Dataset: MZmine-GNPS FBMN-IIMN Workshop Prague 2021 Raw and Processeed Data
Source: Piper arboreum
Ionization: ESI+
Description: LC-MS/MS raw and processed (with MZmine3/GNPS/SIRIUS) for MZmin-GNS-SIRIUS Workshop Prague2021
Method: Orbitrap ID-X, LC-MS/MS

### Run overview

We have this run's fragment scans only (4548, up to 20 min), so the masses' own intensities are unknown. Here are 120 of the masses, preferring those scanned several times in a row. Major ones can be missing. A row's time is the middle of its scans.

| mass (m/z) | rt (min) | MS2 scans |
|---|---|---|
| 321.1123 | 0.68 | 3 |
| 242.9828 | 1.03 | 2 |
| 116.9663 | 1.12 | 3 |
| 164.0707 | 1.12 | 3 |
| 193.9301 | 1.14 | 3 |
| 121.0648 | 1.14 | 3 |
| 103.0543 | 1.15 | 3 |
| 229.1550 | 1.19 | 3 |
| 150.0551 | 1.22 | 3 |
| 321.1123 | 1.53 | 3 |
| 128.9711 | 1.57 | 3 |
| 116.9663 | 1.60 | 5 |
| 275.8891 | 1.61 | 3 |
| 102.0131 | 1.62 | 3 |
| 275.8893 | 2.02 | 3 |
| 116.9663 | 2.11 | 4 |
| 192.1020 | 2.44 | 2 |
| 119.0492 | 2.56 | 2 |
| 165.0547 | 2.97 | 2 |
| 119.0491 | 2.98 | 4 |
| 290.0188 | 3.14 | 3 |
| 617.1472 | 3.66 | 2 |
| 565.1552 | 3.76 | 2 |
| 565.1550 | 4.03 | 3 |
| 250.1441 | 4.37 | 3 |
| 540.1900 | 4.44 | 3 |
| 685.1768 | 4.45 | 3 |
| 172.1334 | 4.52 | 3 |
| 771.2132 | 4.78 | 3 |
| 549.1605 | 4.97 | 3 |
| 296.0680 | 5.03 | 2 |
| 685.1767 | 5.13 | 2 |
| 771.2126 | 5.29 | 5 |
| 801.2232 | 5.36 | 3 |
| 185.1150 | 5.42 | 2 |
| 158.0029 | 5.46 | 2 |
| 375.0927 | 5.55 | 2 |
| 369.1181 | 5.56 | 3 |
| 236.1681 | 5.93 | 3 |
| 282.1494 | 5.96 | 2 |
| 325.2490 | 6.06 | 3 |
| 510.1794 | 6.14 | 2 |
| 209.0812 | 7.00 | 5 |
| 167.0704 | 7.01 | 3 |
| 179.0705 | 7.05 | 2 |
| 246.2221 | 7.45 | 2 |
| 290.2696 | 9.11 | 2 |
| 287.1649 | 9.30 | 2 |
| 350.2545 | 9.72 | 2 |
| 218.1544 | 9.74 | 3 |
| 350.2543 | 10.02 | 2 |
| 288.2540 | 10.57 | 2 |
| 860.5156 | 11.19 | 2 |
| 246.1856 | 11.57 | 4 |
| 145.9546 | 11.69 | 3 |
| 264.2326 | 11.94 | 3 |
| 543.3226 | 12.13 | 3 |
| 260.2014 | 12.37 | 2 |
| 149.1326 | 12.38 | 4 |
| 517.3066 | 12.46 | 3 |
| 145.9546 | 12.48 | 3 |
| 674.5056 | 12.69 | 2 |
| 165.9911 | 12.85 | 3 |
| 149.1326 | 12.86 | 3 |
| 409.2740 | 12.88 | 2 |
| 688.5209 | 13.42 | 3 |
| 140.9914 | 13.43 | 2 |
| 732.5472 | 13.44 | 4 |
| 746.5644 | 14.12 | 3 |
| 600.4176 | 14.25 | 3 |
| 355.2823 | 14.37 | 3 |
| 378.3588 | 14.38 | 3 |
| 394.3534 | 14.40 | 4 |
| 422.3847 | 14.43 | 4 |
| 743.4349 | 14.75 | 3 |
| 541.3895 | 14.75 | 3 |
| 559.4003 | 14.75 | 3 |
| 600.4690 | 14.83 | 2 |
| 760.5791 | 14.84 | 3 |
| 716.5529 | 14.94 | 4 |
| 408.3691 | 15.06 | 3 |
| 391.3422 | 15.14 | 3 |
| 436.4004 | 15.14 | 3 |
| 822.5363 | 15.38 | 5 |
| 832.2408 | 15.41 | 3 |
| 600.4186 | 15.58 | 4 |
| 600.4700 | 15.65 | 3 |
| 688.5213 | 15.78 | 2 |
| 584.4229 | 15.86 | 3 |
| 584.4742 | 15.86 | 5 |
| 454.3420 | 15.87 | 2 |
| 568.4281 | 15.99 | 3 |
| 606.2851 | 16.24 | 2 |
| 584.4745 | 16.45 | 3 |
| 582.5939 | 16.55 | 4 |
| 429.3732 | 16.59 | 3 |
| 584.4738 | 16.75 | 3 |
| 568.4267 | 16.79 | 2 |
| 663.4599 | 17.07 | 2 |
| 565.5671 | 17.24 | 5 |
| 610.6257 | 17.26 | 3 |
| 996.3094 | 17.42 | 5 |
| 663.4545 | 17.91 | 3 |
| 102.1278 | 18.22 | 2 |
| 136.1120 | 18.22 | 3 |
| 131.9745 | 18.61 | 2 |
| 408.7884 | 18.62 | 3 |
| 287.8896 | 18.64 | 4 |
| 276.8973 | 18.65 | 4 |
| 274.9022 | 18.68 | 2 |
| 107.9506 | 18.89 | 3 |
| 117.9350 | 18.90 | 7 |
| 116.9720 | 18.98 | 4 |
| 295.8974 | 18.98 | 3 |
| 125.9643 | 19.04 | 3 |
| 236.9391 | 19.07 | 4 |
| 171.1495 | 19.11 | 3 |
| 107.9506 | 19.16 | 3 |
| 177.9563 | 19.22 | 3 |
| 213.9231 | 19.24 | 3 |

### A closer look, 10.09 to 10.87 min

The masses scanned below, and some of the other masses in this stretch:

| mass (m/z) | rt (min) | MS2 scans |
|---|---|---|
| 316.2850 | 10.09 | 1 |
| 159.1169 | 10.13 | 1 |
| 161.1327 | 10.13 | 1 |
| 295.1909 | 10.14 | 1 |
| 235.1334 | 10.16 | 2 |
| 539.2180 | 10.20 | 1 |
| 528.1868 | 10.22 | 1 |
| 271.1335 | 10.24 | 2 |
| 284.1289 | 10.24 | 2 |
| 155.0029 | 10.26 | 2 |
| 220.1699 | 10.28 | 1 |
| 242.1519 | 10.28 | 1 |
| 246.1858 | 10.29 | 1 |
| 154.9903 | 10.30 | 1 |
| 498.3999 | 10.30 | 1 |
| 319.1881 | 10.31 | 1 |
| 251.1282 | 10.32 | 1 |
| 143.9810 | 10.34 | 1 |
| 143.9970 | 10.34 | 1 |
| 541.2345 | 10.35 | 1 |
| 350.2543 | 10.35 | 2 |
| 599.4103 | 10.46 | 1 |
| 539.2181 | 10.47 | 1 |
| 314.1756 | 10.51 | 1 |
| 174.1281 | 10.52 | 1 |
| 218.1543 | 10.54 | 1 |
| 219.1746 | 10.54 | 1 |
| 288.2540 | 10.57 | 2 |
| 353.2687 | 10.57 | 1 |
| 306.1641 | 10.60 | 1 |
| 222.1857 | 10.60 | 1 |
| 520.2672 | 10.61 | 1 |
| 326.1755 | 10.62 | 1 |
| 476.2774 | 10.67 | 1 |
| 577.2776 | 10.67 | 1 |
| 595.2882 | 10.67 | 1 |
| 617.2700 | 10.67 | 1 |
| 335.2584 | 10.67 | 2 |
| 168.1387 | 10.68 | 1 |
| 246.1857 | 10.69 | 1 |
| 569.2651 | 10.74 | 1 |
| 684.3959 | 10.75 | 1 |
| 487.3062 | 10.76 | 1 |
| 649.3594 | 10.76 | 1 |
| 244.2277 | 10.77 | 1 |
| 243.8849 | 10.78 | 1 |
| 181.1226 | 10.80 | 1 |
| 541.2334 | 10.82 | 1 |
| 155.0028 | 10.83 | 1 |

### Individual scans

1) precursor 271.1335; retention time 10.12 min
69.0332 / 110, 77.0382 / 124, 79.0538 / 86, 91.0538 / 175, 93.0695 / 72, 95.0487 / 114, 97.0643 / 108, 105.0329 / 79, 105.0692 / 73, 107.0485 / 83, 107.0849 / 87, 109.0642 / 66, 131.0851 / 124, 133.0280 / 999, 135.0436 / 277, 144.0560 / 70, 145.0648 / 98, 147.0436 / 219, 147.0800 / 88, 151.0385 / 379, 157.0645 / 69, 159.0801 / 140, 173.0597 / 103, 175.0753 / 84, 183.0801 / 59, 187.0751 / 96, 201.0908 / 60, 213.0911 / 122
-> Tentative composition C17H19O3+.
Assigned peaks:
  213.0911 C14H13O2+ (loss of C3H6O)
  201.0908 C13H13O2+ (loss of C4H6O)
  187.0751 C12H11O2+ (loss of C5H8O)
  183.0801 C13H11O+ (loss of C4H8O2)
  175.0753 C11H11O2+ (loss of C6H8O)
  173.0597 C11H9O2+ (loss of C6H10O)
  159.0801 C11H11O+ (loss of C6H8O2)
  157.0645 C11H9O+ (loss of C6H10O2)
  151.0385 C8H7O3+ (loss of C9H12)
  147.0800 C10H11O+ (loss of C7H8O2)
  147.0436 C9H7O2+ (loss of C8H12O)
  145.0648 C10H9O+ (loss of C7H10O2)
  135.0436 C8H7O2+ (loss of C9H12O)
  133.0280 C8H5O2+ (loss of C9H14O)
  131.0851 C10H11+ (loss of C7H8O3)
  109.0642 C7H9O+ (loss of C10H10O2)
  107.0849 C8H11+ (loss of C9H8O3)
  107.0485 C7H7O+ (loss of C10H12O2)
  105.0692 C8H9+ (loss of C9H10O3)
  105.0329 C7H5O+ (loss of C10H14O2)
  97.0643 C6H9O+ (loss of C11H10O2)
  95.0487 C6H7O+ (loss of C11H12O2)
  93.0695 C7H9+ (loss of C10H10O3)
  91.0538 C7H7+ (loss of C10H12O3)
  79.0538 C6H7+ (loss of C11H12O3)
  77.0382 C6H5+ (loss of C11H14O3)
  69.0332 C4H5O+

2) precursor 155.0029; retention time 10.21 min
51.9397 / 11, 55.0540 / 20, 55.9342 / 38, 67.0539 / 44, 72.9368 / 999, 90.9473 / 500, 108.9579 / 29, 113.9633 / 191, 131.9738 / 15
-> Reads as inorganic or metal-containing ion.

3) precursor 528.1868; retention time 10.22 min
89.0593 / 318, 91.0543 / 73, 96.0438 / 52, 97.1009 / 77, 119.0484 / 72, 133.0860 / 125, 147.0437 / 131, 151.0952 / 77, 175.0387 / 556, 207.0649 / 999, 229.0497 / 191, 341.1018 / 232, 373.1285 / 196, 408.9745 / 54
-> Ion formula C27H30NO10+; adduct and structure open.
Assigned peaks:
  373.1285 C20H21O7+ (loss of C7H9NO3)
  341.1018 C19H17O6+ (loss of C8H13NO4)
  229.0497 C13H9O4+
  207.0649 C11H11O4+
  175.0387 C10H7O3+
  151.0952 C6H15O4+
  147.0437 C9H7O2+
  133.0860 C6H13O3+
  119.0484 C8H7O+
  97.1009 C7H13+
  91.0543 C7H7+
  89.0593 C4H9O2+

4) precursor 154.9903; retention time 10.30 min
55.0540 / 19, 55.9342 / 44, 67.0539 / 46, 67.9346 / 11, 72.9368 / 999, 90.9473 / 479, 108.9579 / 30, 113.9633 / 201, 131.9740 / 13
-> Reads as inorganic or metal-containing ion.

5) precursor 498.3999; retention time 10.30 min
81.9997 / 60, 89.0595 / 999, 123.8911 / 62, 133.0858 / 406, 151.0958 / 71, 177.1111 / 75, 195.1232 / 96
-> Tentative composition C25H56NO8+.
Structure candidates for C25H52O8 [M+NH4]+, most likely first:
  OCCCCCCCCCCCCCOCCOCCOCCOCCOCCOCCO (in silico): 9%
  CCCCCCCCCCCC(O)COCCOCCOCCOCCOCCOCCO (in silico): 3%
  none of these: 88%
Assigned peaks:
  177.1111 C8H17O4+
  151.0958 C6H15O4+
  133.0858 C6H13O3+
  89.0595 C4H9O2+

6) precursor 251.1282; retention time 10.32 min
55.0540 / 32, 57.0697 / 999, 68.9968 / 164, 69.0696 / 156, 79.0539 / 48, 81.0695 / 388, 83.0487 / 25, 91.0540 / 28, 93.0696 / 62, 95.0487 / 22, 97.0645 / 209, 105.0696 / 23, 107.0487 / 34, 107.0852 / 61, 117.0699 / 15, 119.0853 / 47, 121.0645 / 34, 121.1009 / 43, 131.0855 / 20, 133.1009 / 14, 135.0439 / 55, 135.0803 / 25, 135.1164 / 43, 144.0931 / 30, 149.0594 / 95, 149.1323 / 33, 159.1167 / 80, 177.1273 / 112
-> Ion C14H19O4+, likely [M+H]+ of C14H18O4; structure open.
Structure candidates for C14H18O4 [M+H]+, most likely first:
  3,6-ditert-butylfuro[3,2-b]furan-2,5-dione, CC(C)(C)C1=C2OC(=O)C(C(C)(C)C)=C2OC1=O: 10%
  1,4-ditert-butylfuro[3,4-c]furan-3,6-dione, CC(C)(C)C1=C2C(=O)OC(C(C)(C)C)=C2C(=O)O1: 7%
  C=CC1(C)COC(=O)C12OC(C(C)CC)=CC2=O: 6%
  none of these: 77%
Assigned peaks:
  177.1273 C12H17O+ (loss of C2H2O3)
  159.1167 C12H15+ (loss of C2H4O4)
  149.0594 C9H9O2+ (loss of C5H10O2)
  135.1164 C10H15+ (loss of C4H4O4)
  135.0439 C8H7O2+ (loss of C6H12O2)
  121.1009 C9H13+ (loss of C5H6O4)
  119.0853 C9H11+ (loss of C5H8O4)
  107.0852 C8H11+ (loss of C6H8O4)
  97.0645 C6H9O+ (loss of C8H10O3)
  93.0696 C7H9+ (loss of C7H10O4)
  81.0695 C6H9+ (loss of C8H10O4)
  79.0539 C6H7+ (loss of C8H12O4)
  69.0696 C5H9+ (loss of C9H10O4)
  68.9968 C3HO2+ (loss of C11H18O2)
  57.0697 C4H9+ (loss of C10H10O4)

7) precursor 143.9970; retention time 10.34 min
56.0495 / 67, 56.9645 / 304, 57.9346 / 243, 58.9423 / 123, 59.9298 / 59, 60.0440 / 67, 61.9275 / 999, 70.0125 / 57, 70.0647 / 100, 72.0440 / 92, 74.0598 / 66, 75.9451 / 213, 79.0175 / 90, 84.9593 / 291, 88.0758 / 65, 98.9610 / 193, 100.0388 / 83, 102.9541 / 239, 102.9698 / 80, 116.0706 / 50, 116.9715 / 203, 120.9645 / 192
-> Reads as inorganic or metal-containing ion.

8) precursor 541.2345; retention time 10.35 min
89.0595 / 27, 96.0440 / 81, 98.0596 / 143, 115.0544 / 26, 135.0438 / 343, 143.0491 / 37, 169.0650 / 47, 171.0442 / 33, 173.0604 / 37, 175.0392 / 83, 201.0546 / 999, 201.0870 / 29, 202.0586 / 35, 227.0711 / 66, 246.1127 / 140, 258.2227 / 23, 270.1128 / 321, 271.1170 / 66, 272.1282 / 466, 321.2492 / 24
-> Ion formula C32H33N2O6+; adduct and structure open. Likely class: Benzodioxoles.
Assigned peaks:
  272.1282 C16H18NO3+
  270.1128 C16H16NO3+
  246.1127 C14H16NO3+
  201.0546 C12H9O3+
  175.0392 C10H7O3+
  169.0650 C12H9O+
  135.0438 C8H7O2+
  98.0596 C5H8NO+
  96.0440 C5H6NO+

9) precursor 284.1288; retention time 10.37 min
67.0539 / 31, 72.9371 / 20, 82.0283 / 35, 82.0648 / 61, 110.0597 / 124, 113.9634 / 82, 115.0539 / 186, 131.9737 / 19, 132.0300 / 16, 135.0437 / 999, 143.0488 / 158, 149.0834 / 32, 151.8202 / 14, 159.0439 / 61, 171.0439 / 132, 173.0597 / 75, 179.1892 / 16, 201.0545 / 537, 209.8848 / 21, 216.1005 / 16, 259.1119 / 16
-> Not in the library, but it fragments like Piperine (O=C(C=CC=Cc1ccc2c(c1)OCO2)N1CCCCC1) offset by -2.0157 = -H2. (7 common, 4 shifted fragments) Likely C17H17NO3, observed as [M+H]+. Most simply two fewer hydrogens (one more ring or double bond), position undetermined. The formula is firmer than the structure.
Assigned peaks:
  216.1005 C13H14NO2+ (loss of C4H4O)
  201.0545 C12H9O3+ (loss of C5H9N)
  173.0597 C11H9O2+ (loss of C6H9NO)
  171.0439 C11H7O2+ (loss of C6H11NO)
  159.0439 C10H7O2+ (loss of C7H11NO)
  143.0488 C10H7O+ (loss of C7H11NO2)
  135.0437 C8H7O2+ (loss of C9H11NO)
  115.0539 C9H7+ (loss of C8H11NO3)
  110.0597 C6H8NO+ (loss of C11H10O2)
  82.0648 C5H8N+
  67.0539 C5H7+

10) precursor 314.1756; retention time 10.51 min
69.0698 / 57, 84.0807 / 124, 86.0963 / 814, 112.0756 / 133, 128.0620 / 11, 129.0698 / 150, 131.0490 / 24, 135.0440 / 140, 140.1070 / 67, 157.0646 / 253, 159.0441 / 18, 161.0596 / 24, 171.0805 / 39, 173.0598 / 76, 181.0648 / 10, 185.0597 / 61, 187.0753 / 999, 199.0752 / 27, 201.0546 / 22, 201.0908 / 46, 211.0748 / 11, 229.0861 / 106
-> Ion formula C19H24NO3+; adduct and structure open.
Assigned peaks:
  229.0861 C14H13O3+ (loss of C5H11N)
  201.0908 C13H13O2+ (loss of C6H11NO)
  187.0753 C12H11O2+ (loss of C7H13NO)
  185.0597 C12H9O2+ (loss of C7H15NO)
  173.0598 C11H9O2+ (loss of C8H15NO)
  157.0646 C11H9O+ (loss of C8H15NO2)
  140.1070 C8H14NO+ (loss of C11H10O2)
  135.0440 C8H7O2+ (loss of C11H17NO)
  129.0698 C10H9+ (loss of C9H15NO3)
  112.0756 C6H10NO+
  86.0963 C5H12N+
  84.0807 C5H10N+
  69.0698 C5H9+

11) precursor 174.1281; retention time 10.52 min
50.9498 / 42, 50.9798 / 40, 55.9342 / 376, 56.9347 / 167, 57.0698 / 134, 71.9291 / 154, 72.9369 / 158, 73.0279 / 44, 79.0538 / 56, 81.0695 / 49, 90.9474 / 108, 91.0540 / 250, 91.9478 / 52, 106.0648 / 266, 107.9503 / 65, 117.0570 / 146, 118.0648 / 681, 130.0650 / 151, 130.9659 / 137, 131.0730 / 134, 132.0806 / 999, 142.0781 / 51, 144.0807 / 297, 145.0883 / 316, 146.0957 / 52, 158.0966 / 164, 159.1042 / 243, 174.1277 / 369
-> Ion C12H16N+, likely [M+H]+ of C12H15N; structure open.
Structure candidates for C12H15N [M+H]+, most likely first:
  2,2,4-Trimethyl-1,2-dihydroquinoline, CC1=CC(C)(C)Nc2ccccc21: 46%
  2,2,3-trimethyl-1H-quinoline, CC1=Cc2ccccc2NC1(C)C: 6%
  none of these: 48%
Assigned peaks:
  174.1277 C12H16N+ (precursor)
  159.1042 C11H13N+•
  158.0966 C11H12N+ (loss of CH4)
  146.0957 C10H12N+ (loss of C2H4)
  145.0883 C10H11N+•
  144.0807 C10H10N+ (loss of C2H6)
  132.0806 C9H10N+ (loss of C3H6)
  131.0730 C9H9N+•
  130.0650 C9H8N+ (loss of C3H8)
  118.0648 C8H8N+ (loss of C4H8)
  117.0570 C8H7N+•
  106.0648 C7H8N+ (loss of C5H8)
  91.0540 C7H7+ (loss of C5H9N)
  81.0695 C6H9+ (loss of C6H7N)
  79.0538 C6H7+ (loss of C6H9N)
  57.0698 C4H9+ (loss of C8H7N)

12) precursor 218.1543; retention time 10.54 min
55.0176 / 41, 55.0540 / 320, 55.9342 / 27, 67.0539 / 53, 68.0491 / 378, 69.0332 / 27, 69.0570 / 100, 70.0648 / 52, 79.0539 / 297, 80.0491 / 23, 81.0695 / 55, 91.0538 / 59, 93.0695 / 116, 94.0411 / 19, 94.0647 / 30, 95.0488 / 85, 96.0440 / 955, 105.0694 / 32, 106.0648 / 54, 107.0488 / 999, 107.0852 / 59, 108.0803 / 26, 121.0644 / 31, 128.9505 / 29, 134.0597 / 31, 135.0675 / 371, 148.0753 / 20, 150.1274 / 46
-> Ion C14H20NO+, likely [M+H]+ of C14H19NO; structure open.
Structure candidates for C14H19NO [M+H]+, most likely first:
  CCCC=CC=CC=CC(=O)N1C=CCC1 (in silico): 12%
  7-pent-1-en-2-yl-1,6,9,9a-tetrahydroquinolizin-4-one, C=C(CCC)C1=CCC2CC=CC(=O)N2C1: 5%
  none of these: 83%
Assigned peaks:
  150.1274 C10H16N+ (loss of C4H4O)
  135.0675 C8H9NO+•
  107.0852 C8H11+ (loss of C6H9NO)
  107.0488 C7H7O+ (loss of C7H13N)
  106.0648 C7H8N+ (loss of C7H12O)
  96.0440 C5H6NO+ (loss of C9H14)
  95.0488 C6H7O+ (loss of C8H13N)
  93.0695 C7H9+ (loss of C7H11NO)
  91.0538 C7H7+ (loss of C7H13NO)
  81.0695 C6H9+ (loss of C8H11NO)
  79.0539 C6H7+ (loss of C8H13NO)
  70.0648 C4H8N+ (loss of C10H12O)
  68.0491 C4H6N+ (loss of C10H14O)
  67.0539 C5H7+ (loss of C9H13NO)
  55.0540 C4H7+ (loss of C10H13NO)
  55.0176 C3H3O+ (loss of C11H17N)

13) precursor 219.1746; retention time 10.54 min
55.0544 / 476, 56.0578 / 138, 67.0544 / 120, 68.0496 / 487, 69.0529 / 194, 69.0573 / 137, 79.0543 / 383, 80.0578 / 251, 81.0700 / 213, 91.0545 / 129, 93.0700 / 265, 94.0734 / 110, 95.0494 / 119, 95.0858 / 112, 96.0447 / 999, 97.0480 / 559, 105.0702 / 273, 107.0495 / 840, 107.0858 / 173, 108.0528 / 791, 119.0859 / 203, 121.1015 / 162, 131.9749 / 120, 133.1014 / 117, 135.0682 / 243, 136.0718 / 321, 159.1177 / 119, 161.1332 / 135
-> Tentative composition C15H23O+. Some main peaks are unassigned, so the spectrum may be mixed.

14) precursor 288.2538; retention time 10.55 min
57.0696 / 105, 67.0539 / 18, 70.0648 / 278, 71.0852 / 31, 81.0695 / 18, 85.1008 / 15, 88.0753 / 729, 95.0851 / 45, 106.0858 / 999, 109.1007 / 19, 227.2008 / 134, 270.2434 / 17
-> Level 2: Lauryl diethanolamide | C16H33NO3 | [M+H]+ | C(C)CCCCCCCCCC(=O)N(CCO)CCO Chain isomers are possible.
Assigned peaks:
  227.2008 C14H27O2+ (loss of C2H7NO)
  109.1007 C8H13+
  106.0858 C4H12NO2+ (loss of C12H22O)
  95.0851 C7H11+
  88.0753 C4H10NO+
  85.1008 C6H13+
  81.0695 C6H9+
  71.0852 C5H11+
  70.0648 C4H8N+
  67.0539 C5H7+
  57.0696 C4H9+

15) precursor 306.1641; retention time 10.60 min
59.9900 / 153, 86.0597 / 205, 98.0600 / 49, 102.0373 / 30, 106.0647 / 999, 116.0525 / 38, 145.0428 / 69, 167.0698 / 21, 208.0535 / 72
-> [M+H]+ of C16H23N3OS: buprofezin, CC(C)N1C(=O)N(c2ccccc2)CSC1=NC(C)(C)C. Likely class: Azolidines.
Structure candidates for C16H23N3OS [M+H]+, most likely first:
  buprofezin, CC(C)N1C(=O)N(c2ccccc2)CSC1=NC(C)(C)C: 97%
  none of these: 3%
Assigned peaks:
  208.0535 C9H10N3OS+ (loss of C7H14)
  145.0428 C5H9N2OS+ (loss of C11H15N)
  106.0647 C7H8N+
  98.0600 C5H8NO+
  86.0597 C4H8NO+
  59.9900 CH2NS+

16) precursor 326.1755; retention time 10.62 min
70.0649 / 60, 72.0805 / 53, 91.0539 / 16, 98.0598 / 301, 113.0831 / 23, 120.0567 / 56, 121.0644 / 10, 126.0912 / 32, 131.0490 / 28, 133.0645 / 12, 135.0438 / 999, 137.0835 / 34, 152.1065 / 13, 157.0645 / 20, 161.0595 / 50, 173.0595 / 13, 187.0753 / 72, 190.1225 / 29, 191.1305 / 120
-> Ion formula C20H24NO3+; adduct and structure open. Likely class: Benzodioxoles.
Assigned peaks:
  191.1305 C12H17NO+•
  187.0753 C12H11O2+ (loss of C8H13NO)
  161.0595 C10H9O2+ (loss of C10H15NO)
  135.0438 C8H7O2+ (loss of C12H17NO)
  98.0598 C5H8NO+
  72.0805 C4H10N+
  70.0649 C4H8N+

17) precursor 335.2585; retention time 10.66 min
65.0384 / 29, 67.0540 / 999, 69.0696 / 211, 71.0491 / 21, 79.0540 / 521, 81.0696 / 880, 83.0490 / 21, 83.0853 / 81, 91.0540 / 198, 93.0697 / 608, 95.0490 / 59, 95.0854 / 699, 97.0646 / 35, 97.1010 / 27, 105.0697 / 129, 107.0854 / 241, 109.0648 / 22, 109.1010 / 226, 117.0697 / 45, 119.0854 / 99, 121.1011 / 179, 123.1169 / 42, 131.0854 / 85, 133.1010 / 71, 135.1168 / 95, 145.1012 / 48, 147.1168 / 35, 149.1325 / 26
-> Ion formula C21H35O3+; adduct and structure open.
Assigned peaks:
  145.1012 C11H13+ (loss of C10H22O3)
  135.1168 C10H15+
  133.1010 C10H13+
  131.0854 C10H11+
  123.1169 C9H15+
  121.1011 C9H13+
  119.0854 C9H11+
  117.0697 C9H9+
  109.1010 C8H13+
  107.0854 C8H11+
  105.0697 C8H9+
  95.0854 C7H11+
  95.0490 C6H7O+
  93.0697 C7H9+
  91.0540 C7H7+
  83.0853 C6H11+
  81.0696 C6H9+
  79.0540 C6H7+
  69.0696 C5H9+
  67.0540 C5H7+

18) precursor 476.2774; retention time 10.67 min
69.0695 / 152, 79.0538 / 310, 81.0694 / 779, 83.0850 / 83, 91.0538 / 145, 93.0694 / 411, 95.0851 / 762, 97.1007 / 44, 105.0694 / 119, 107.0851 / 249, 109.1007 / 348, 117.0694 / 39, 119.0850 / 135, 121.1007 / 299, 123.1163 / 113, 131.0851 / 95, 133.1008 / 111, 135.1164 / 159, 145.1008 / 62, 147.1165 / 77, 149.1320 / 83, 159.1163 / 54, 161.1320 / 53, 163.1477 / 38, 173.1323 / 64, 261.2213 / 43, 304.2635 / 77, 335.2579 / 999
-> Fragments are those of a lysophosphatidylethanolamine. Mass fits LPE 18:3, C23H42NO7P, as [M+H]+. The chain is known only by its carbons and double bonds.
Assigned peaks:
  335.2579 C21H35O3+ (loss of C2H8NO4P)
  304.2635 C20H34NO+ (loss of C3H9O6P)
  261.2213 C18H29O+
  173.1323 C13H17+
  161.1320 C12H17+
  159.1163 C12H15+
  149.1320 C11H17+
  147.1165 C11H15+
  145.1008 C11H13+
  135.1164 C10H15+
  133.1008 C10H13+
  131.0851 C10H11+
  123.1163 C9H15+
  121.1007 C9H13+
  119.0850 C9H11+
  109.1007 C8H13+
  107.0851 C8H11+
  105.0694 C8H9+
  97.1007 C7H13+
  95.0851 C7H11+
  93.0694 C7H9+
  91.0538 C7H7+
  83.0850 C6H11+
  81.0694 C6H9+
  79.0538 C6H7+
  69.0695 C5H9+

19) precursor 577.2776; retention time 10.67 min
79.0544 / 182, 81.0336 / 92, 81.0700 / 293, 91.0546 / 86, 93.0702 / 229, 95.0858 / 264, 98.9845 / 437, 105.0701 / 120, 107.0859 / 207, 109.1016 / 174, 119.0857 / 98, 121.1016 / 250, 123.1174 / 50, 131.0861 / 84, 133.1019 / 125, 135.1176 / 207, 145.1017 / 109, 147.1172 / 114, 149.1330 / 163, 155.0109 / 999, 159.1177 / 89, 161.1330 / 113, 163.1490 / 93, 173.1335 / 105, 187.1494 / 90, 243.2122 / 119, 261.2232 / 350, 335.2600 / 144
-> Tentatively the lipid LPI 18:3 (C27H47O12P, [M+H-H2O]+). This ion alone may not settle the call.
Assigned peaks:
  155.0109 C3H8O5P+
  149.1330 C11H17+
  147.1172 C11H15+
  145.1017 C11H13+
  131.0861 C10H11+
  123.1174 C9H15+
  121.1016 C9H13+
  119.0857 C9H11+
  109.1016 C8H13+
  107.0859 C8H11+
  105.0701 C8H9+
  98.9845 H4O4P+
  95.0858 C7H11+
  93.0702 C7H9+
  91.0546 C7H7+
  81.0700 C6H9+
  81.0336 C5H5O+
  79.0544 C6H7+

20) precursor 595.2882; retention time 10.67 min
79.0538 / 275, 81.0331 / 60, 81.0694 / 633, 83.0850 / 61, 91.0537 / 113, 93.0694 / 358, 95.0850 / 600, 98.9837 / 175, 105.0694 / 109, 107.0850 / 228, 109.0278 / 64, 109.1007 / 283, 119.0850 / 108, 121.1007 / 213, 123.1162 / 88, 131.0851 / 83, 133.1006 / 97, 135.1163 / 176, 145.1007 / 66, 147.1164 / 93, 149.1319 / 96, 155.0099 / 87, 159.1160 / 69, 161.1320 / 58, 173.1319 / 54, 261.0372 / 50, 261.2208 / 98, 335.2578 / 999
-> Elutes with scan 19, and the two masses fit one molecule, C27H47O12P, as [M+H-H2O]+ there and [M+H]+ here. Likely the lipid LPI 18:3 (C27H47O12P, [M+H]+).
Assigned peaks:
  335.2578 C21H35O3+
  261.2208 C18H29O+
  261.0372 C6H14O9P+
  173.1319 C13H17+
  161.1320 C12H17+
  159.1160 C12H15+
  155.0099 C3H8O5P+
  149.1319 C11H17+
  147.1164 C11H15+
  145.1007 C11H13+
  135.1163 C10H15+
  133.1006 C10H13+
  131.0851 C10H11+
  123.1162 C9H15+
  121.1007 C9H13+
  119.0850 C9H11+
  109.1007 C8H13+
  109.0278 C6H5O2+
  107.0850 C8H11+
  105.0694 C8H9+
  98.9837 H4O4P+
  95.0850 C7H11+
  93.0694 C7H9+
  91.0537 C7H7+
  83.0850 C6H11+
  81.0694 C6H9+
  81.0331 C5H5O+
  79.0538 C6H7+

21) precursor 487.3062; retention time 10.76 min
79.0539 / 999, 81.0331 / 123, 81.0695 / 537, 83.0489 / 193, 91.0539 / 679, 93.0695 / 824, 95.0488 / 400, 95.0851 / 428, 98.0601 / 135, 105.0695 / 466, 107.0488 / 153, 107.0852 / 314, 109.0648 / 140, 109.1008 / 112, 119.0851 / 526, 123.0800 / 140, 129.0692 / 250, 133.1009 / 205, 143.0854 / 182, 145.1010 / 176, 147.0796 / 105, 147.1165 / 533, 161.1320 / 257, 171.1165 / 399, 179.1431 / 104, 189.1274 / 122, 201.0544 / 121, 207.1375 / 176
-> Ion formula C29H43O6+; adduct and structure open.
Assigned peaks:
  207.1375 C13H19O2+
  201.0544 C12H9O3+
  189.1274 C13H17O+
  179.1431 C12H19O+
  171.1165 C13H15+
  161.1320 C12H17+
  147.1165 C11H15+
  147.0796 C10H11O+
  145.1010 C11H13+
  143.0854 C11H11+
  133.1009 C10H13+
  129.0692 C10H9+
  123.0800 C8H11O+
  119.0851 C9H11+
  109.1008 C8H13+
  109.0648 C7H9O+
  107.0852 C8H11+
  107.0488 C7H7O+
  105.0695 C8H9+
  95.0851 C7H11+
  95.0488 C6H7O+
  93.0695 C7H9+
  91.0539 C7H7+
  83.0489 C5H7O+
  81.0695 C6H9+
  81.0331 C5H5O+
  79.0539 C6H7+

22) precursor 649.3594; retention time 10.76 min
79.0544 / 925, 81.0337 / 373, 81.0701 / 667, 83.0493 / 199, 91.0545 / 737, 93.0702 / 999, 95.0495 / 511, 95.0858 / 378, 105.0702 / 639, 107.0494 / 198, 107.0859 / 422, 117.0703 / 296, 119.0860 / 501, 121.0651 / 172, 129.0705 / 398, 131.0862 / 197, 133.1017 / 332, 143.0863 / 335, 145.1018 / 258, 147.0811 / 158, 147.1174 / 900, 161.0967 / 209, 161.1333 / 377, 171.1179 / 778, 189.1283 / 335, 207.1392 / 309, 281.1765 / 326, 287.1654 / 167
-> Ion formula C35H53O11+; adduct and structure open.
Assigned peaks:
  133.1017 C10H13+
  129.0705 C10H9+
  121.0651 C8H9O+
  119.0860 C9H11+
  117.0703 C9H9+
  107.0859 C8H11+
  107.0494 C7H7O+
  105.0702 C8H9+
  95.0858 C7H11+
  95.0495 C6H7O+
  93.0702 C7H9+
  91.0545 C7H7+
  83.0493 C5H7O+
  81.0701 C6H9+
  81.0337 C5H5O+
  79.0544 C6H7+

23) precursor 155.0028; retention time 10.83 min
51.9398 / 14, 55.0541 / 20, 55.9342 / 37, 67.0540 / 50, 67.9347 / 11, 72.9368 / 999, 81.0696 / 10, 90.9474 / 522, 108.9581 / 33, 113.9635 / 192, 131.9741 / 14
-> Reads as inorganic or metal-containing ion.

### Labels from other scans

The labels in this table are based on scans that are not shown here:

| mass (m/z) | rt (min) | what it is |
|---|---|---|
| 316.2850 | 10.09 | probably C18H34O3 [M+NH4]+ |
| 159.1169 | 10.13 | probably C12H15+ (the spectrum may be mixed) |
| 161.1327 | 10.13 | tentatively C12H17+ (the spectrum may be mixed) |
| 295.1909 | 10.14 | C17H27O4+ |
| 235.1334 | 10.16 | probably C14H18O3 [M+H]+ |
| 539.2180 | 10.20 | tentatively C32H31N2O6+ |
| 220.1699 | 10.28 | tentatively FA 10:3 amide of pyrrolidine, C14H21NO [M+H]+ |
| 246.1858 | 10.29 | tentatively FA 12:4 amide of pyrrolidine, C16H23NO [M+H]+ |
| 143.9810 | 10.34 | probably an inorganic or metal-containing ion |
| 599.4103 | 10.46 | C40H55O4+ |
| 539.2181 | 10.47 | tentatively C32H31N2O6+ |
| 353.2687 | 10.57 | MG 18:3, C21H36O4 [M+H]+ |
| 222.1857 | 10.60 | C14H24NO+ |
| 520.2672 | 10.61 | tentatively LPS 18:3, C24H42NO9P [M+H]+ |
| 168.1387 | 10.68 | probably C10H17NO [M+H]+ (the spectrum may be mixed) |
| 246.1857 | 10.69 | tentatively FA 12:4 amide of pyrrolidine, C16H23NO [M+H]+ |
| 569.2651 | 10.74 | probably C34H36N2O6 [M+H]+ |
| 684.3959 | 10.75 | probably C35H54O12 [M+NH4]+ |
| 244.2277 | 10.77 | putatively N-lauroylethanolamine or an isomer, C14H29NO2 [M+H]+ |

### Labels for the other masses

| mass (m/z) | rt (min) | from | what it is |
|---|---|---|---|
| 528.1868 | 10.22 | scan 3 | C27H30NO10+ |
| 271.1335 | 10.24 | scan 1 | tentatively C17H19O3+ |
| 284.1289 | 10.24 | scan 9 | probably C17H17NO3 [M+H]+ |
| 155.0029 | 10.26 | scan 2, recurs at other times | probably an inorganic or metal-containing ion (perhaps background, or a peak's tail) |
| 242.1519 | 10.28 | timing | probably [M+Na]+ of the molecule that gives 220.1699 (tentatively FA 10:3 amide of pyrrolidine) |
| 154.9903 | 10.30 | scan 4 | probably an inorganic or metal-containing ion |
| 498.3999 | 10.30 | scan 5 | tentatively C25H56NO8+ |
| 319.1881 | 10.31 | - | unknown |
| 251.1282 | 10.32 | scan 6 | probably C14H18O4 [M+H]+ |
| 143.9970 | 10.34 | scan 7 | probably an inorganic or metal-containing ion |
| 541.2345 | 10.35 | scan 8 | C32H33N2O6+ |
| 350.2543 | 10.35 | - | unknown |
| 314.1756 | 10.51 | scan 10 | C19H24NO3+ |
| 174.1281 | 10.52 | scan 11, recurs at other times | probably C12H15N [M+H]+ (perhaps background, or a peak's tail) |
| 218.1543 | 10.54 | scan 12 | probably C14H19NO [M+H]+ |
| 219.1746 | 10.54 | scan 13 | tentatively C15H23O+ (the spectrum may be mixed) |
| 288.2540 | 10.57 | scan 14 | putatively Lauryl diethanolamide or an isomer, C16H33NO3 [M+H]+, usually a lab contaminant |
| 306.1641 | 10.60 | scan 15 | buprofezin, C16H23N3OS [M+H]+ |
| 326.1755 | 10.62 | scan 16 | C20H24NO3+ |
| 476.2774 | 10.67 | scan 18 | LPE 18:3, C23H42NO7P [M+H]+ |
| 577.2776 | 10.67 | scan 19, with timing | probably [M+H-H2O]+ of the molecule that gives 595.2882 (likely LPI 18:3) |
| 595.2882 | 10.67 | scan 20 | likely LPI 18:3, C27H47O12P [M+H]+ |
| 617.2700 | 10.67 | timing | probably [M+Na]+ of the molecule that gives 595.2882 (likely LPI 18:3) |
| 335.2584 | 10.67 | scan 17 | C21H35O3+ |
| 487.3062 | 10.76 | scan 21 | C29H43O6+ |
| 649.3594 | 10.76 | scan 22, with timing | probably [M+H-H2O]+ of the molecule that gives 684.3959 (C35H54O12) |
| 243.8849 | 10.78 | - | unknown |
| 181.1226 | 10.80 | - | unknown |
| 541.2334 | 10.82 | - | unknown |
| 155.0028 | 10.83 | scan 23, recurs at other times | probably an inorganic or metal-containing ion (perhaps background, or a peak's tail) |

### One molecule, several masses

- At 10.28 min, 2 masses probably come from one molecule, tentatively FA 10:3 amide of pyrrolidine (C14H21NO): 220.1699 [M+H]+ and 242.1519 [M+Na]+.
- At 10.67 min, 3 masses probably come from one molecule, likely LPI 18:3 (C27H47O12P): 595.2882 [M+H]+, 617.2700 [M+Na]+ and 577.2776 [M+H-H2O]+.
- At 10.75 min, 2 masses probably come from one molecule, C35H54O12: 684.3959 [M+NH4]+ and 649.3594 [M+H-H2O]+.